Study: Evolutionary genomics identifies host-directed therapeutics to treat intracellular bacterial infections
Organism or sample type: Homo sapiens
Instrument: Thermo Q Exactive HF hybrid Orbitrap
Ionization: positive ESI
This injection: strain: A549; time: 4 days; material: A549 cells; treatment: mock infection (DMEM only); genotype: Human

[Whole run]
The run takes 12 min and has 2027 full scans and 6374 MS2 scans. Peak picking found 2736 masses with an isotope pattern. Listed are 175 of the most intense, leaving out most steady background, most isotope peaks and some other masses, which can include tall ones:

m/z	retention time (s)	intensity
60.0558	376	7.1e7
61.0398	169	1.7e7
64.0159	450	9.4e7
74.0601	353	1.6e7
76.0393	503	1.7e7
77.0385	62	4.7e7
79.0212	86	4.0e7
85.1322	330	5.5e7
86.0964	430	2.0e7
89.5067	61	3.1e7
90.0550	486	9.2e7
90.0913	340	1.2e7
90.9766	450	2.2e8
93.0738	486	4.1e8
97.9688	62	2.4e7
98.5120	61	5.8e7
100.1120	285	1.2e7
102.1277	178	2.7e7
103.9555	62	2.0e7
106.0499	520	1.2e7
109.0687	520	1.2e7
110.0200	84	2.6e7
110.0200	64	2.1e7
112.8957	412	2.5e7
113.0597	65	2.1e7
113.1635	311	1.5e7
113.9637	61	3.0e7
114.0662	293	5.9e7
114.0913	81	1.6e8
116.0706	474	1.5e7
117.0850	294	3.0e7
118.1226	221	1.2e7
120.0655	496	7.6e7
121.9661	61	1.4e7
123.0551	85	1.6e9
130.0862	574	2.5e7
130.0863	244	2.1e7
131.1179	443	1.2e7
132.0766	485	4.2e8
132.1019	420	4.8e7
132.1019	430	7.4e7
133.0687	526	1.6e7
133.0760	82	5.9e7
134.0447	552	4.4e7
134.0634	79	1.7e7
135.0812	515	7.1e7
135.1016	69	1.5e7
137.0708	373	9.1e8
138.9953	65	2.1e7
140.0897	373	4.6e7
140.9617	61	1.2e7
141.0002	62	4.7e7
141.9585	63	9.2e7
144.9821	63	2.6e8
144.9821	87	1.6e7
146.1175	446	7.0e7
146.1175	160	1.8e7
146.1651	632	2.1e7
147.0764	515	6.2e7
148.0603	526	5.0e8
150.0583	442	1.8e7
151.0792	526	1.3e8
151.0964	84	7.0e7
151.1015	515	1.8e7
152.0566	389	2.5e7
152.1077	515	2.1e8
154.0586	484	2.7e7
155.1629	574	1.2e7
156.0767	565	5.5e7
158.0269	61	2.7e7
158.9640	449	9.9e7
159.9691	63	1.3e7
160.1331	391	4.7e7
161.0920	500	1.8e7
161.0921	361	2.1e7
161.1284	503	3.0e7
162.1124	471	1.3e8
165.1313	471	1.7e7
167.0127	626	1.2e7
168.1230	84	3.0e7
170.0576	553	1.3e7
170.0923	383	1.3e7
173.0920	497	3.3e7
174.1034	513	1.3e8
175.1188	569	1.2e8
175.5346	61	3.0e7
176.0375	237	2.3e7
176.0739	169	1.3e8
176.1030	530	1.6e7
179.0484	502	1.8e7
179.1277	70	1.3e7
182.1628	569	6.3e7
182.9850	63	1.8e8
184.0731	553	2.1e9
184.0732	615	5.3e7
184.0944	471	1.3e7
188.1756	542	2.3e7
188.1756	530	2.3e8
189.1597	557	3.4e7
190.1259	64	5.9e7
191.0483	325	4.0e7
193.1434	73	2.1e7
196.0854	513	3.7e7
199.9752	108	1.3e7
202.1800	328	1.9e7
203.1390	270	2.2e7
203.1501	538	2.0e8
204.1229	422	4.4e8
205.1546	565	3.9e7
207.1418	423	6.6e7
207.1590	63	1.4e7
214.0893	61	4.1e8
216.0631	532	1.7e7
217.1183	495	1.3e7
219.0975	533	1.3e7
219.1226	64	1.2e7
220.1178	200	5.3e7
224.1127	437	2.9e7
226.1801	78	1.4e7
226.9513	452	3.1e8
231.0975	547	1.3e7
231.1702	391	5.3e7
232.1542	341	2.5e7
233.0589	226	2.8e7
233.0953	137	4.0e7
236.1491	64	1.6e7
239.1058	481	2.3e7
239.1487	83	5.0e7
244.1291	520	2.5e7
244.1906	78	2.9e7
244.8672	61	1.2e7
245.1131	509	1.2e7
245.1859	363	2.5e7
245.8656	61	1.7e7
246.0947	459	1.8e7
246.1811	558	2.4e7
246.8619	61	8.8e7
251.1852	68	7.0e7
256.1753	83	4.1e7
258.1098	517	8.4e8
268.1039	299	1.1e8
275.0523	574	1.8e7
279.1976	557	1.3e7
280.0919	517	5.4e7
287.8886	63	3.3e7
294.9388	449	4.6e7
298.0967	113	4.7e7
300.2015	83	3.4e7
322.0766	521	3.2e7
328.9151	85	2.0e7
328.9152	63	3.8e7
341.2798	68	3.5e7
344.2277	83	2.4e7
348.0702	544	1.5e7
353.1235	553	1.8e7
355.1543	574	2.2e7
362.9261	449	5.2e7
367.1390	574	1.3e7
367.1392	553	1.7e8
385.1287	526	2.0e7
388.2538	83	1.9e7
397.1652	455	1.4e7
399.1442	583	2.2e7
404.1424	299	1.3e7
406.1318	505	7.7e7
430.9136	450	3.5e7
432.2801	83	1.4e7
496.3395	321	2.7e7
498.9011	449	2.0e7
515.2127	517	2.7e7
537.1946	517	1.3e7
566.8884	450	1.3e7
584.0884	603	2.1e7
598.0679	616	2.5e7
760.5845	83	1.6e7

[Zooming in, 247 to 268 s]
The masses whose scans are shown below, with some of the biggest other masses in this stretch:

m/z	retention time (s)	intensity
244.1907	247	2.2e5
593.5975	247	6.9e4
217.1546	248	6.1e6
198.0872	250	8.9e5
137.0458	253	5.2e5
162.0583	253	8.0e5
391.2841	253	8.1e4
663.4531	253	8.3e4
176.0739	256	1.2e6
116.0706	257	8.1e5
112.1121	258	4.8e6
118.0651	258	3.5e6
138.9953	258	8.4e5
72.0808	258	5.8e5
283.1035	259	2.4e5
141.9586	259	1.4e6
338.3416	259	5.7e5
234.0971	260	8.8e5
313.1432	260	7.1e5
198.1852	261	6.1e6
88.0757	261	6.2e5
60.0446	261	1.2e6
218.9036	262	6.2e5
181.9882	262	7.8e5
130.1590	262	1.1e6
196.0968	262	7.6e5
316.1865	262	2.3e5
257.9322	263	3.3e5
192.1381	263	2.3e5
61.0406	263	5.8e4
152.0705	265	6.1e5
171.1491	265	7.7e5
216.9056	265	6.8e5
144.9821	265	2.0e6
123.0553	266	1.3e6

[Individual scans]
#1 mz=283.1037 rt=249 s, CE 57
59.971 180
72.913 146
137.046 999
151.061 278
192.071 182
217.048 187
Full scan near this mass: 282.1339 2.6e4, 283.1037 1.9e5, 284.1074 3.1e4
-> C11H15N4O5+; most likely C11H14N4O5 as [M+H]+. No structure assigned. This scan alone may not settle the call.
Fragment ions:
  137.046 C5H5N4O+
  151.061 C6H7N4O+
  217.048 C10H7N3O3+•

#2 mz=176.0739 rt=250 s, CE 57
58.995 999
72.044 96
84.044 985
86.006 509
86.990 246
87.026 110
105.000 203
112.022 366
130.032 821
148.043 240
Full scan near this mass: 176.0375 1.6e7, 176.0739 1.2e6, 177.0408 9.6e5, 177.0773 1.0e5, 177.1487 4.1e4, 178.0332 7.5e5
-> C7H14NO2S+; most likely C7H13NO2S as [M+H]+. No structure assigned. Likely class: Carboxylic acids and derivatives. The spectrum may be mixed.
Ranked candidates for C7H13NO2S [M+H]+:
  2-propyl-1,3-thiazolidine-4-carboxylic acid, CCCC1NC(C(=O)O)CS1 (18%)
  2-propan-2-yl-1,3-thiazolidine-4-carboxylic acid, CC(C)C1NC(C(=O)O)CS1 (7%)
  something else (75%)
Fragment ions:
  58.995 C2H3S+
  72.044 C3H6NO+
  84.044 C4H6NO+ (loss of C3H8OS)
  86.006 C3H4NS+ (loss of C4H10O2)
  86.990 C3H3OS+ (loss of C4H11NO)
  87.026 C4H7S+ (loss of C3H7NO2)
  105.000 C3H5O2S+ (loss of C4H9N)
  112.022 C5H6NS+
  130.032 C5H8NOS+ (loss of C2H6O)
  148.043 C5H10NO2S+ (loss of C2H4)

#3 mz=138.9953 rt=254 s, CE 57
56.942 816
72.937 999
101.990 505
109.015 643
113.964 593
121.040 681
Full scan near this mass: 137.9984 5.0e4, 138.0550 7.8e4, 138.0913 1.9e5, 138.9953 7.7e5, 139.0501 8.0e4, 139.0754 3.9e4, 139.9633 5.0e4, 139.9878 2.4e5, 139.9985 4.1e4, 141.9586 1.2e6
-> Likely inorganic or metal-containing ion.

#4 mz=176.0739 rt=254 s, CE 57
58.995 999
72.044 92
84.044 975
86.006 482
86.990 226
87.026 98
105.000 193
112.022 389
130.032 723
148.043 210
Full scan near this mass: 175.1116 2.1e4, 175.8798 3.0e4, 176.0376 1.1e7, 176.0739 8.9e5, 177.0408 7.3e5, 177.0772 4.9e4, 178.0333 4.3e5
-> C7H14NO2S+; most likely C7H13NO2S as [M+H]+. No structure assigned. Likely class: Carboxylic acids and derivatives. The spectrum may be mixed.
Ranked candidates for C7H13NO2S [M+H]+:
  2-propyl-1,3-thiazolidine-4-carboxylic acid, CCCC1NC(C(=O)O)CS1 (18%)
  2-propan-2-yl-1,3-thiazolidine-4-carboxylic acid, CC(C)C1NC(C(=O)O)CS1 (7%)
  something else (75%)
Fragment ions:
  58.995 C2H3S+
  72.044 C3H6NO+
  84.044 C4H6NO+ (loss of C3H8OS)
  86.006 C3H4NS+ (loss of C4H10O2)
  86.990 C3H3OS+ (loss of C4H11NO)
  87.026 C4H7S+ (loss of C3H7NO2)
  105.000 C3H5O2S+ (loss of C4H9N)
  112.022 C5H6NS+
  130.032 C5H8NOS+ (loss of C2H6O)
  148.043 C5H10NO2S+ (loss of C2H4)

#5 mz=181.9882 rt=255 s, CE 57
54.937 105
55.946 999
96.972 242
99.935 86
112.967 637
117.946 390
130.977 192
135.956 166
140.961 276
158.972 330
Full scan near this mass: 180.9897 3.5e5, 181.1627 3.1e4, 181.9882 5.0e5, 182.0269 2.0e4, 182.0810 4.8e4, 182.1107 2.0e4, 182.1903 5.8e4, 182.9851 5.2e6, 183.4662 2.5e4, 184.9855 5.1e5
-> Likely inorganic or metal-containing ion.

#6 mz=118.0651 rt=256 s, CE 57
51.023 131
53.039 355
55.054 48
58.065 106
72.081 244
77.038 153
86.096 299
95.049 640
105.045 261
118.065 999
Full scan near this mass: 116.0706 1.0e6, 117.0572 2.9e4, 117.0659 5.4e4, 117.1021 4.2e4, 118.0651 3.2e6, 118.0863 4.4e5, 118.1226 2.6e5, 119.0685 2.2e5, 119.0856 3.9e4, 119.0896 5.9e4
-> Composition C8H8N+; not identified further.

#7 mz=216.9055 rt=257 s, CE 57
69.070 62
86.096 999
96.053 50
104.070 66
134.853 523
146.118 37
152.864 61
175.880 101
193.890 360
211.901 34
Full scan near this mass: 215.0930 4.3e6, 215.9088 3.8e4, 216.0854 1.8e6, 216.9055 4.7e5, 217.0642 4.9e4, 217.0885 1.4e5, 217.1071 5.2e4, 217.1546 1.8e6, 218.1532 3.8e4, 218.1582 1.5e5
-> No formula scored well. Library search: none. The spectrum may be mixed.

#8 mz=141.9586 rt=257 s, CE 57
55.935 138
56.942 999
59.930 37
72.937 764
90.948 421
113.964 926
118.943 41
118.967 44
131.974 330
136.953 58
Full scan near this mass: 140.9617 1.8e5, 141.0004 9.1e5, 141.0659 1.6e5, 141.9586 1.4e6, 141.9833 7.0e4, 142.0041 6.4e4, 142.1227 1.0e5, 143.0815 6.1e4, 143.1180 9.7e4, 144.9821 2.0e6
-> Likely inorganic or metal-containing ion.

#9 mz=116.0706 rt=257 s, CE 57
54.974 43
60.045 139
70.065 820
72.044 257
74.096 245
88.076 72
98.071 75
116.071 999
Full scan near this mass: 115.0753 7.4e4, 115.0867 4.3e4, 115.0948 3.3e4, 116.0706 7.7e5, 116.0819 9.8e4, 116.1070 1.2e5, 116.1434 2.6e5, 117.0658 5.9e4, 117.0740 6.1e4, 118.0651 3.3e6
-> [M+H]+ of C5H9NO2; probably Proline, O=C(O)C1CCCN1 or a near isomer. Likely class: Carboxylic acids and derivatives.
Ranked candidates for C5H9NO2 [M+H]+:
  Proline, O=C(O)C1CCCN1 (25%)
  2-(prop-1-enylamino)acetic acid, CC=CNCC(=O)O (3%)
  something else (72%)
Fragment ions:
  60.045 C2H6NO+ (loss of C3H4O)
  70.065 C4H8N+ (loss of CH2O2)
  72.044 C3H6NO+ (loss of C2H4O)
  88.076 C4H10NO+ (loss of CO)
  116.071 C5H10NO2+ (precursor)

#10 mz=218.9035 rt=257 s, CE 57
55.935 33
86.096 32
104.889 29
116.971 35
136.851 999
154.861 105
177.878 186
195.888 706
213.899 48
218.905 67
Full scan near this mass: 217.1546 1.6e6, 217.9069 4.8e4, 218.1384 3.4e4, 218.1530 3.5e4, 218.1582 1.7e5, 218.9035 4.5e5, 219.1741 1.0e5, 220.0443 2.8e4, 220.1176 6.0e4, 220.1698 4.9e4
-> Likely inorganic or metal-containing ion.

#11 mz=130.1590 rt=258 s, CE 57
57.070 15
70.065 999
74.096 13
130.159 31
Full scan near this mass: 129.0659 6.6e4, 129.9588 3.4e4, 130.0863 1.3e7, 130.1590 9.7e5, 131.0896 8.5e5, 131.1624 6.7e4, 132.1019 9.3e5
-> Composition C8H20N+; not identified further. The spectrum may be mixed.

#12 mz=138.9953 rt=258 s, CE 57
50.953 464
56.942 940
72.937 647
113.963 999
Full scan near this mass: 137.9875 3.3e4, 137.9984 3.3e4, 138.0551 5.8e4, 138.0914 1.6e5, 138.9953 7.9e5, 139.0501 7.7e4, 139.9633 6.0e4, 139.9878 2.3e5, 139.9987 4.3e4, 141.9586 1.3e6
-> Likely inorganic or metal-containing ion.

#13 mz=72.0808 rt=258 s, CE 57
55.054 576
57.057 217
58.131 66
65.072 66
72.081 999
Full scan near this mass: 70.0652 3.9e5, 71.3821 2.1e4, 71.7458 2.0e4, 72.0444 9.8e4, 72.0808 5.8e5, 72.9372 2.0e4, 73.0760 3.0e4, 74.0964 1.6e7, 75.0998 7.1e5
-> C4H10N+; most likely C4H9N as [M+H]+. No structure assigned.
Fragment ions:
  55.054 C4H7+ (loss of NH3)
  72.081 C4H10N+ (precursor)

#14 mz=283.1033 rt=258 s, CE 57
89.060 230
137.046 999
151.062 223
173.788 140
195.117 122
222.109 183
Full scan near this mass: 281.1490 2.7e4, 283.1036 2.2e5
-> C11H15N4O5+; most likely C11H14N4O5 as [M+H]+. No structure assigned.
Fragment ions:
  89.060 C4H9O2+
  137.046 C5H5N4O+
  151.062 C6H7N4O+

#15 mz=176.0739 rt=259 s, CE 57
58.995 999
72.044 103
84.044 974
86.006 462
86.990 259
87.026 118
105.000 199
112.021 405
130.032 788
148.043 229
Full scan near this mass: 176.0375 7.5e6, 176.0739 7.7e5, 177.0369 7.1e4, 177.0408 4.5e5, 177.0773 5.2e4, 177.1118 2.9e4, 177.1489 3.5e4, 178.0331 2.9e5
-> C7H14NO2S+; most likely C7H13NO2S as [M+H]+. No structure assigned. Likely class: Carboxylic acids and derivatives. The spectrum may be mixed.
Ranked candidates for C7H13NO2S [M+H]+:
  2-propyl-1,3-thiazolidine-4-carboxylic acid, CCCC1NC(C(=O)O)CS1 (18%)
  2-propan-2-yl-1,3-thiazolidine-4-carboxylic acid, CC(C)C1NC(C(=O)O)CS1 (7%)
  something else (75%)
Fragment ions:
  58.995 C2H3S+
  72.044 C3H6NO+
  84.044 C4H6NO+ (loss of C3H8OS)
  86.006 C3H4NS+ (loss of C4H10O2)
  86.990 C3H3OS+ (loss of C4H11NO)
  87.026 C4H7S+ (loss of C3H7NO2)
  105.000 C3H5O2S+ (loss of C4H9N)
  112.021 C5H6NS+
  130.032 C5H8NOS+ (loss of C2H6O)
  148.043 C5H10NO2S+ (loss of C2H4)

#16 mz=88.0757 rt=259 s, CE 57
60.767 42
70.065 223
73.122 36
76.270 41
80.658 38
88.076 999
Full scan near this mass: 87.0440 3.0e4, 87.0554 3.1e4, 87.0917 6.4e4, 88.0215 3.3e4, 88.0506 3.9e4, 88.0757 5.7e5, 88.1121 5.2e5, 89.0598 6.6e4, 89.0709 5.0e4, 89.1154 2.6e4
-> C4H10NO+; most likely C4H9NO as [M+H]+. No structure assigned. This scan alone may not settle the call. The spectrum may be mixed.
Ranked candidates for C4H9NO [M+H]+:
  Isobutyramide, CC(C)C(N)=O (14%)
  2-(1-Aziridinyl)ethanol, OCCN1CC1 (4%)
  pyrrolidin-3-ol, OC1CCNC1 (3%)
  something else (79%)
Fragment ions:
  70.065 C4H8N+ (loss of H2O)
  88.076 C4H10NO+ (precursor)

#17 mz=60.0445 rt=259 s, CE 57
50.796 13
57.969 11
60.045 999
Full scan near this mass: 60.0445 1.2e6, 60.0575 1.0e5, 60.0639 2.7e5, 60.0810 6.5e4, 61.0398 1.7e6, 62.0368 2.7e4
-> Composition C2H6NO+; not identified further. Possibly formed in the source.

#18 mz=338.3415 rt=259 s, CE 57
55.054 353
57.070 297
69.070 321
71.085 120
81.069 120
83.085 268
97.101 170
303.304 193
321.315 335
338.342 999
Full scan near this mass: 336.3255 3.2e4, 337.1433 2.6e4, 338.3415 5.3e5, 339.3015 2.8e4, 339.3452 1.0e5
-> Composition C22H44NO+; not identified further.
Fragment ions:
  55.054 C4H7+
  57.070 C4H9+
  69.070 C5H9+
  71.085 C5H11+
  81.069 C6H9+
  83.085 C6H11+
  97.101 C7H13+
  303.304 C22H39+ (loss of H2O + NH3)
  321.315 C22H41O+ (loss of NH3)
  338.342 C22H44NO+ (precursor)

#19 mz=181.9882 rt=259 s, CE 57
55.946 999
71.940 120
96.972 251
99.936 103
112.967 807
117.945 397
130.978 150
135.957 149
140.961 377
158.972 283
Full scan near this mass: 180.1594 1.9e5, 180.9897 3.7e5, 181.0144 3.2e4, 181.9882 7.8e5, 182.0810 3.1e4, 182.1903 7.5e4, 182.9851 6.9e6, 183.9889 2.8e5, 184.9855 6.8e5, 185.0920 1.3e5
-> Likely inorganic or metal-containing ion.

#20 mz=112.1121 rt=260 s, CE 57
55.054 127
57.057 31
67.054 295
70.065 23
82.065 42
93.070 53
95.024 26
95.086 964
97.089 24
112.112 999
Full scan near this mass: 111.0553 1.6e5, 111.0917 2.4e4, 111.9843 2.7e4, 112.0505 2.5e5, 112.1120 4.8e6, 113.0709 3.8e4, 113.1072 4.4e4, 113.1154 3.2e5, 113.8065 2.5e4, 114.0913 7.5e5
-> Composition C7H14N+; not identified further.
Fragment ions:
  55.054 C4H7+ (loss of C3H7N)
  67.054 C5H7+ (loss of C2H7N)
  82.065 C5H8N+ (loss of C2H6)
  95.086 C7H11+ (loss of NH3)
  112.112 C7H14N+ (precursor)

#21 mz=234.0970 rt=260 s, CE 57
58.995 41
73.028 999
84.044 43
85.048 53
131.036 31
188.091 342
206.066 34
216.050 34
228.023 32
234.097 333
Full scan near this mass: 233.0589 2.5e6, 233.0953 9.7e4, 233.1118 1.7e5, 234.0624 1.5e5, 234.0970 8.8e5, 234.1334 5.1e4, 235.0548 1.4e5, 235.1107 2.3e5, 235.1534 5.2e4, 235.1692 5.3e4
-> C9H16NO6+; most likely C9H15NO6 as [M+H]+. No structure assigned. Likely class: Carboxylic acids and derivatives.
Ranked candidates for C9H15NO6 [M+H]+:
  2-[bis(2-formyloxyethyl)amino]ethyl formate, O=COCCN(CCOC=O)CCOC=O (14%)
  3-[bis(2-carboxyethyl)amino]propanoic acid, O=C(O)CCN(CCC(=O)O)CCC(=O)O (5%)
  something else (81%)
Fragment ions:
  73.028 C3H5O2+
  84.044 C4H6NO+
  188.091 C8H14NO4+ (loss of CH2O2)
  234.097 C9H16NO6+ (precursor)

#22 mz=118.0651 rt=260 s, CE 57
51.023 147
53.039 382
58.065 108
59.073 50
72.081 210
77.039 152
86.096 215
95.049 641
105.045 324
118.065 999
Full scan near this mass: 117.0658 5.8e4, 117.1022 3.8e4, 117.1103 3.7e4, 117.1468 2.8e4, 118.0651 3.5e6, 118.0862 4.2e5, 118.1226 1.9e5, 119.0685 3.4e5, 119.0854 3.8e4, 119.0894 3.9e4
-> Composition C8H8N+; not identified further.

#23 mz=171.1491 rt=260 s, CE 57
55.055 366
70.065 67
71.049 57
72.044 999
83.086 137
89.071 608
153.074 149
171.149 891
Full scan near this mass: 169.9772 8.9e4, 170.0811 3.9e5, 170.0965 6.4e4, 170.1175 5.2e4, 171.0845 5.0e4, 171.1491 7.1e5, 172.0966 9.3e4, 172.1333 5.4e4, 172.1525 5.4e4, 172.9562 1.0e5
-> C9H19N2O+; most likely C9H18N2O as [M+H]+. No structure assigned.
Ranked candidates for C9H18N2O [M+H]+:
  3-Cyclohexyl-1,1-dimethylurea, CN(C)C(=O)NC1CCCCC1 (28%)
  something else (72%)
Fragment ions:
  55.055 C4H7+
  70.065 C4H8N+
  71.049 C4H7O+
  72.044 C3H6NO+ (loss of C6H13N)
  83.086 C6H11+ (loss of C3H8N2O)
  89.071 C3H9N2O+ (loss of C6H10)
  171.149 C9H19N2O+ (precursor)

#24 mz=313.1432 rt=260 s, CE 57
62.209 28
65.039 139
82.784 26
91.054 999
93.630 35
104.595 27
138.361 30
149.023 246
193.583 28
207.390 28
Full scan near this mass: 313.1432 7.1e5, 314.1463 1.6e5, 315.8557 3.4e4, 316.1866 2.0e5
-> [M+H]+ of C19H20O4; probably Benzyl butyl phthalate, CCCCOC(=O)c1ccccc1C(=O)OCc1ccccc1 or a near isomer. Likely class: Benzene and substituted derivatives.
Fragment ions:
  65.039 C5H5+
  91.054 C7H7+
  149.023 C8H5O3+

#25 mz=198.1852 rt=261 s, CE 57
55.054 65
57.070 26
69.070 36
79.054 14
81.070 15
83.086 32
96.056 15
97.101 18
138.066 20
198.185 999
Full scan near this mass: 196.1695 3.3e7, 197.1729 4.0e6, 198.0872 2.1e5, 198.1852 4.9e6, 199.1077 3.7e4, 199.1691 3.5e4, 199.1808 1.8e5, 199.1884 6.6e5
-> [M+H]+, C12H23NO, C1CCCCCCCCCCC(=O)N1, Azacyclotridecan-2-one [level 2] Ambiguous: N-Octyl-2-pyrrolidone (CCCCCCCCN1CCCC1=O) fits too.
Fragment ions:
  55.054 C4H7+
  57.070 C4H9+
  69.070 C5H9+
  79.054 C6H7+
  81.070 C6H9+
  83.086 C6H11+
  97.101 C7H13+
  198.185 C12H24NO+ (precursor)

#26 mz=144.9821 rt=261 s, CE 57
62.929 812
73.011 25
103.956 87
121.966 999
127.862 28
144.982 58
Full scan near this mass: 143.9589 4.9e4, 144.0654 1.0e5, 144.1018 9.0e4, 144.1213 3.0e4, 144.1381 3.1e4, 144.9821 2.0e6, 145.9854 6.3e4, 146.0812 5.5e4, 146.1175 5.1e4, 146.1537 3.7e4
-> Likely inorganic or metal-containing ion.

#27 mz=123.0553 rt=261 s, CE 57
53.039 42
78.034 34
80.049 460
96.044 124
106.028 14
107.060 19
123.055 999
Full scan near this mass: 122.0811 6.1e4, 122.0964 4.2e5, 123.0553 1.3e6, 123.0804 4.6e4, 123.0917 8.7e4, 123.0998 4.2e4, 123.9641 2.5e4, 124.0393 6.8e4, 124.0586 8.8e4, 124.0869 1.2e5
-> Level 2: Nicotinamide | C6H6N2O | [M+H]+ | c1ccncc1C(N)=O. Belongs to Organoheterocyclic compounds > Pyridines and derivatives.
Fragment ions:
  53.039 C4H5+ (loss of C2H2N2O)
  78.034 C5H4N+ (loss of CH3NO)
  80.049 C5H6N+ (loss of HNCO)
  96.044 C5H6NO+ (loss of HCN)
  106.028 C6H4NO+ (loss of NH3)
  123.055 C6H7N2O+ (precursor)

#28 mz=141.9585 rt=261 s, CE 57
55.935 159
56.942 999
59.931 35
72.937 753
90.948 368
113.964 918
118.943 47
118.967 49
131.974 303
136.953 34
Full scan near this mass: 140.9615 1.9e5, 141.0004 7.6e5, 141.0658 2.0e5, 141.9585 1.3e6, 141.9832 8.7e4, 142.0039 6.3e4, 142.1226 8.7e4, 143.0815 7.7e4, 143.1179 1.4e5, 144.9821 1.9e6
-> Likely inorganic or metal-containing ion.

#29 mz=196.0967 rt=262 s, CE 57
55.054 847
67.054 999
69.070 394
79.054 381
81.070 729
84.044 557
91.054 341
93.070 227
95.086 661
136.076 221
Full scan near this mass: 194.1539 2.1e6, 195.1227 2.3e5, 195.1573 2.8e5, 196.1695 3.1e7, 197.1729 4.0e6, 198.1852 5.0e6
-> C10H14NO3+; most likely C10H13NO3 as [M+H]+. No structure assigned.
Ranked candidates for C10H13NO3 [M+H]+:
  Tyrosine methyl ester, COC(=O)C(N)Cc1ccc(O)cc1 (12%)
  something else (88%)
Fragment ions:
  55.054 C4H7+
  67.054 C5H7+
  69.070 C5H9+
  79.054 C6H7+
  81.070 C6H9+
  84.044 C4H6NO+
  91.054 C7H7+
  93.070 C7H9+
  95.086 C7H11+
  136.076 C8H10NO+ (loss of C2H4O2)

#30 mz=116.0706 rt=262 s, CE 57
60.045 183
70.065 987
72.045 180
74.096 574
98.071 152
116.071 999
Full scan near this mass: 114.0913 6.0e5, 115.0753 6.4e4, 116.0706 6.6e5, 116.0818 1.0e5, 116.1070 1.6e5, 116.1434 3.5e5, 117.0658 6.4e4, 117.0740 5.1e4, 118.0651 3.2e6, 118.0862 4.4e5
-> [M+H]+ of C5H9NO2; a weak lead is Proline, O=C(O)C1CCCN1 or something close to it.
Ranked candidates for C5H9NO2 [M+H]+:
  Proline, O=C(O)C1CCCN1 (37%)
  something else (63%)
Fragment ions:
  60.045 C2H6NO+ (loss of C3H4O)
  70.065 C4H8N+ (loss of CH2O2)
  72.045 C3H6NO+ (loss of C2H4O)
  116.071 C5H10NO2+ (precursor)

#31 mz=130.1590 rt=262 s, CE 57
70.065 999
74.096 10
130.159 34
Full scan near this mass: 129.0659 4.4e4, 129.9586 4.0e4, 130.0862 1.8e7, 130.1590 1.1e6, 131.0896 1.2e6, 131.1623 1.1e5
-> Composition C8H20N+; not identified further. The spectrum may be mixed.

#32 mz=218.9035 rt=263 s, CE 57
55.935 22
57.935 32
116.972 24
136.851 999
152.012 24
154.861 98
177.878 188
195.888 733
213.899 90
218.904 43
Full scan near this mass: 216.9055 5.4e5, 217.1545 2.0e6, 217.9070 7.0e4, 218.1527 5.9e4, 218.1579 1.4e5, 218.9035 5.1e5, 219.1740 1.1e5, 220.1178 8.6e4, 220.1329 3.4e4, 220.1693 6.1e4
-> Likely inorganic or metal-containing ion.

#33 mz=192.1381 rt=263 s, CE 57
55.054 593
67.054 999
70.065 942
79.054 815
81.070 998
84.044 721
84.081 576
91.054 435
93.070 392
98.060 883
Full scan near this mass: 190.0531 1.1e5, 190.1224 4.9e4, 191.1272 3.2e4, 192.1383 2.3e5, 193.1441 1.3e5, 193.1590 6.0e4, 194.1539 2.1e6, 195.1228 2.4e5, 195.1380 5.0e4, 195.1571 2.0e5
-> Fragments with one fitting formula: 98.060 C5H8NO+, 93.070 C7H9+, 91.054 C7H7+, 84.081 C5H10N+, 84.044 C4H6NO+, 81.070 C6H9+, 79.054 C6H7+, 70.065 C4H8N+, 67.054 C5H7+, 55.054 C4H7+. No formula scored well. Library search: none.

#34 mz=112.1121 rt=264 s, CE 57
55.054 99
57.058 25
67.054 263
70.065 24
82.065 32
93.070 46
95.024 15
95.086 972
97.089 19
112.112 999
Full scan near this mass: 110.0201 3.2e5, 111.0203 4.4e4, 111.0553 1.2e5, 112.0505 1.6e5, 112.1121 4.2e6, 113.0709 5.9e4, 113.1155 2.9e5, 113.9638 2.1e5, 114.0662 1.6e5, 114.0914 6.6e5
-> Composition C7H14N+; not identified further.
Fragment ions:
  55.054 C4H7+ (loss of C3H7N)
  67.054 C5H7+ (loss of C2H7N)
  95.086 C7H11+ (loss of NH3)
  112.112 C7H14N+ (precursor)

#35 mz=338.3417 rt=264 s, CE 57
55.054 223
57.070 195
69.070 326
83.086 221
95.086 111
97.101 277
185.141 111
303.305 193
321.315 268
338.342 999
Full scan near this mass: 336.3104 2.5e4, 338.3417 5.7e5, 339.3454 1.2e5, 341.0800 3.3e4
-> Composition C22H44NO+; not identified further.
Fragment ions:
  55.054 C4H7+
  57.070 C4H9+
  69.070 C5H9+
  83.086 C6H11+
  95.086 C7H11+
  97.101 C7H13+
  303.305 C22H39+ (loss of H2O + NH3)
  321.315 C22H41O+ (loss of NH3)
  338.342 C22H44NO+ (precursor)

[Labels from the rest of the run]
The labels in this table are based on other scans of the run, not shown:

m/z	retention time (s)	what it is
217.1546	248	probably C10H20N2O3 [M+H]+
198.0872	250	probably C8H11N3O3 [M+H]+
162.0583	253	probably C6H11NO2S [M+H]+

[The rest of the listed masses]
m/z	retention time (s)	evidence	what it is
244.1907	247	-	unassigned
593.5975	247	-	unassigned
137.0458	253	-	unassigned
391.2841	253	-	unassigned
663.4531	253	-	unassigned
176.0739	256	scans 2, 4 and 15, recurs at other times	probably C7H13NO2S [M+H]+ (the spectrum may be mixed) (perhaps background, or a peak's tail)
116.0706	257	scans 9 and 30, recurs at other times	likely Proline or an isomer, C5H9NO2 [M+H]+ (perhaps background, or a peak's tail)
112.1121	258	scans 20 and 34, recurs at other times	C7H14N+ (perhaps background, or a peak's tail)
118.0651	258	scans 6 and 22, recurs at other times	probably C8H8N+ (perhaps background, or a peak's tail)
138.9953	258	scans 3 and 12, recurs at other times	probably an inorganic or metal-containing ion (perhaps background, or a peak's tail)
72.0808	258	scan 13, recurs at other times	probably C4H9N [M+H]+ (perhaps background, or a peak's tail)
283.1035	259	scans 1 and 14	probably C11H14N4O5 [M+H]+
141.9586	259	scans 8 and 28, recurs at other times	probably an inorganic or metal-containing ion (perhaps background, or a peak's tail)
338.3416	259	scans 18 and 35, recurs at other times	C22H44NO+ (perhaps background, or a peak's tail)
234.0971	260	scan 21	probably C9H15NO6 [M+H]+
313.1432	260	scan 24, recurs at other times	likely Benzyl butyl phthalate or an isomer, C19H20O4 [M+H]+, usually a lab contaminant (perhaps background, or a peak's tail)
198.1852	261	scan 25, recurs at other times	putatively Azacyclotridecan-2-one or an isomer, C12H23NO [M+H]+, usually a lab contaminant (perhaps background, or a peak's tail)
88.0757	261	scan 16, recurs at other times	probably C4H9NO [M+H]+ (the spectrum may be mixed) (perhaps background, or a peak's tail)
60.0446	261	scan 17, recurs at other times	probably C2H6NO+ (perhaps background, or a peak's tail)
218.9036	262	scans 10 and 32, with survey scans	probably an isotope peak of 216.9056
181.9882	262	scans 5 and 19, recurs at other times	probably an inorganic or metal-containing ion (perhaps background, or a peak's tail)
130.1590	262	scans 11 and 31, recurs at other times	probably C8H20N+ (the spectrum may be mixed) (perhaps background, or a peak's tail)
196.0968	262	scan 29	probably C10H13NO3 [M+H]+
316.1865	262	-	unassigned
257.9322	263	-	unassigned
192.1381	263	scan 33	unassigned
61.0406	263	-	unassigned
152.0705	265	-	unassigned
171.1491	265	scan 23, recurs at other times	probably C9H18N2O [M+H]+ (perhaps background, or a peak's tail)
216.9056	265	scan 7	unassigned
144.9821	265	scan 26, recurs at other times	probably an inorganic or metal-containing ion (perhaps background, or a peak's tail)
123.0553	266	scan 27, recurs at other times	putatively Nicotinamide, C6H6N2O [M+H]+ (perhaps background, or a peak's tail)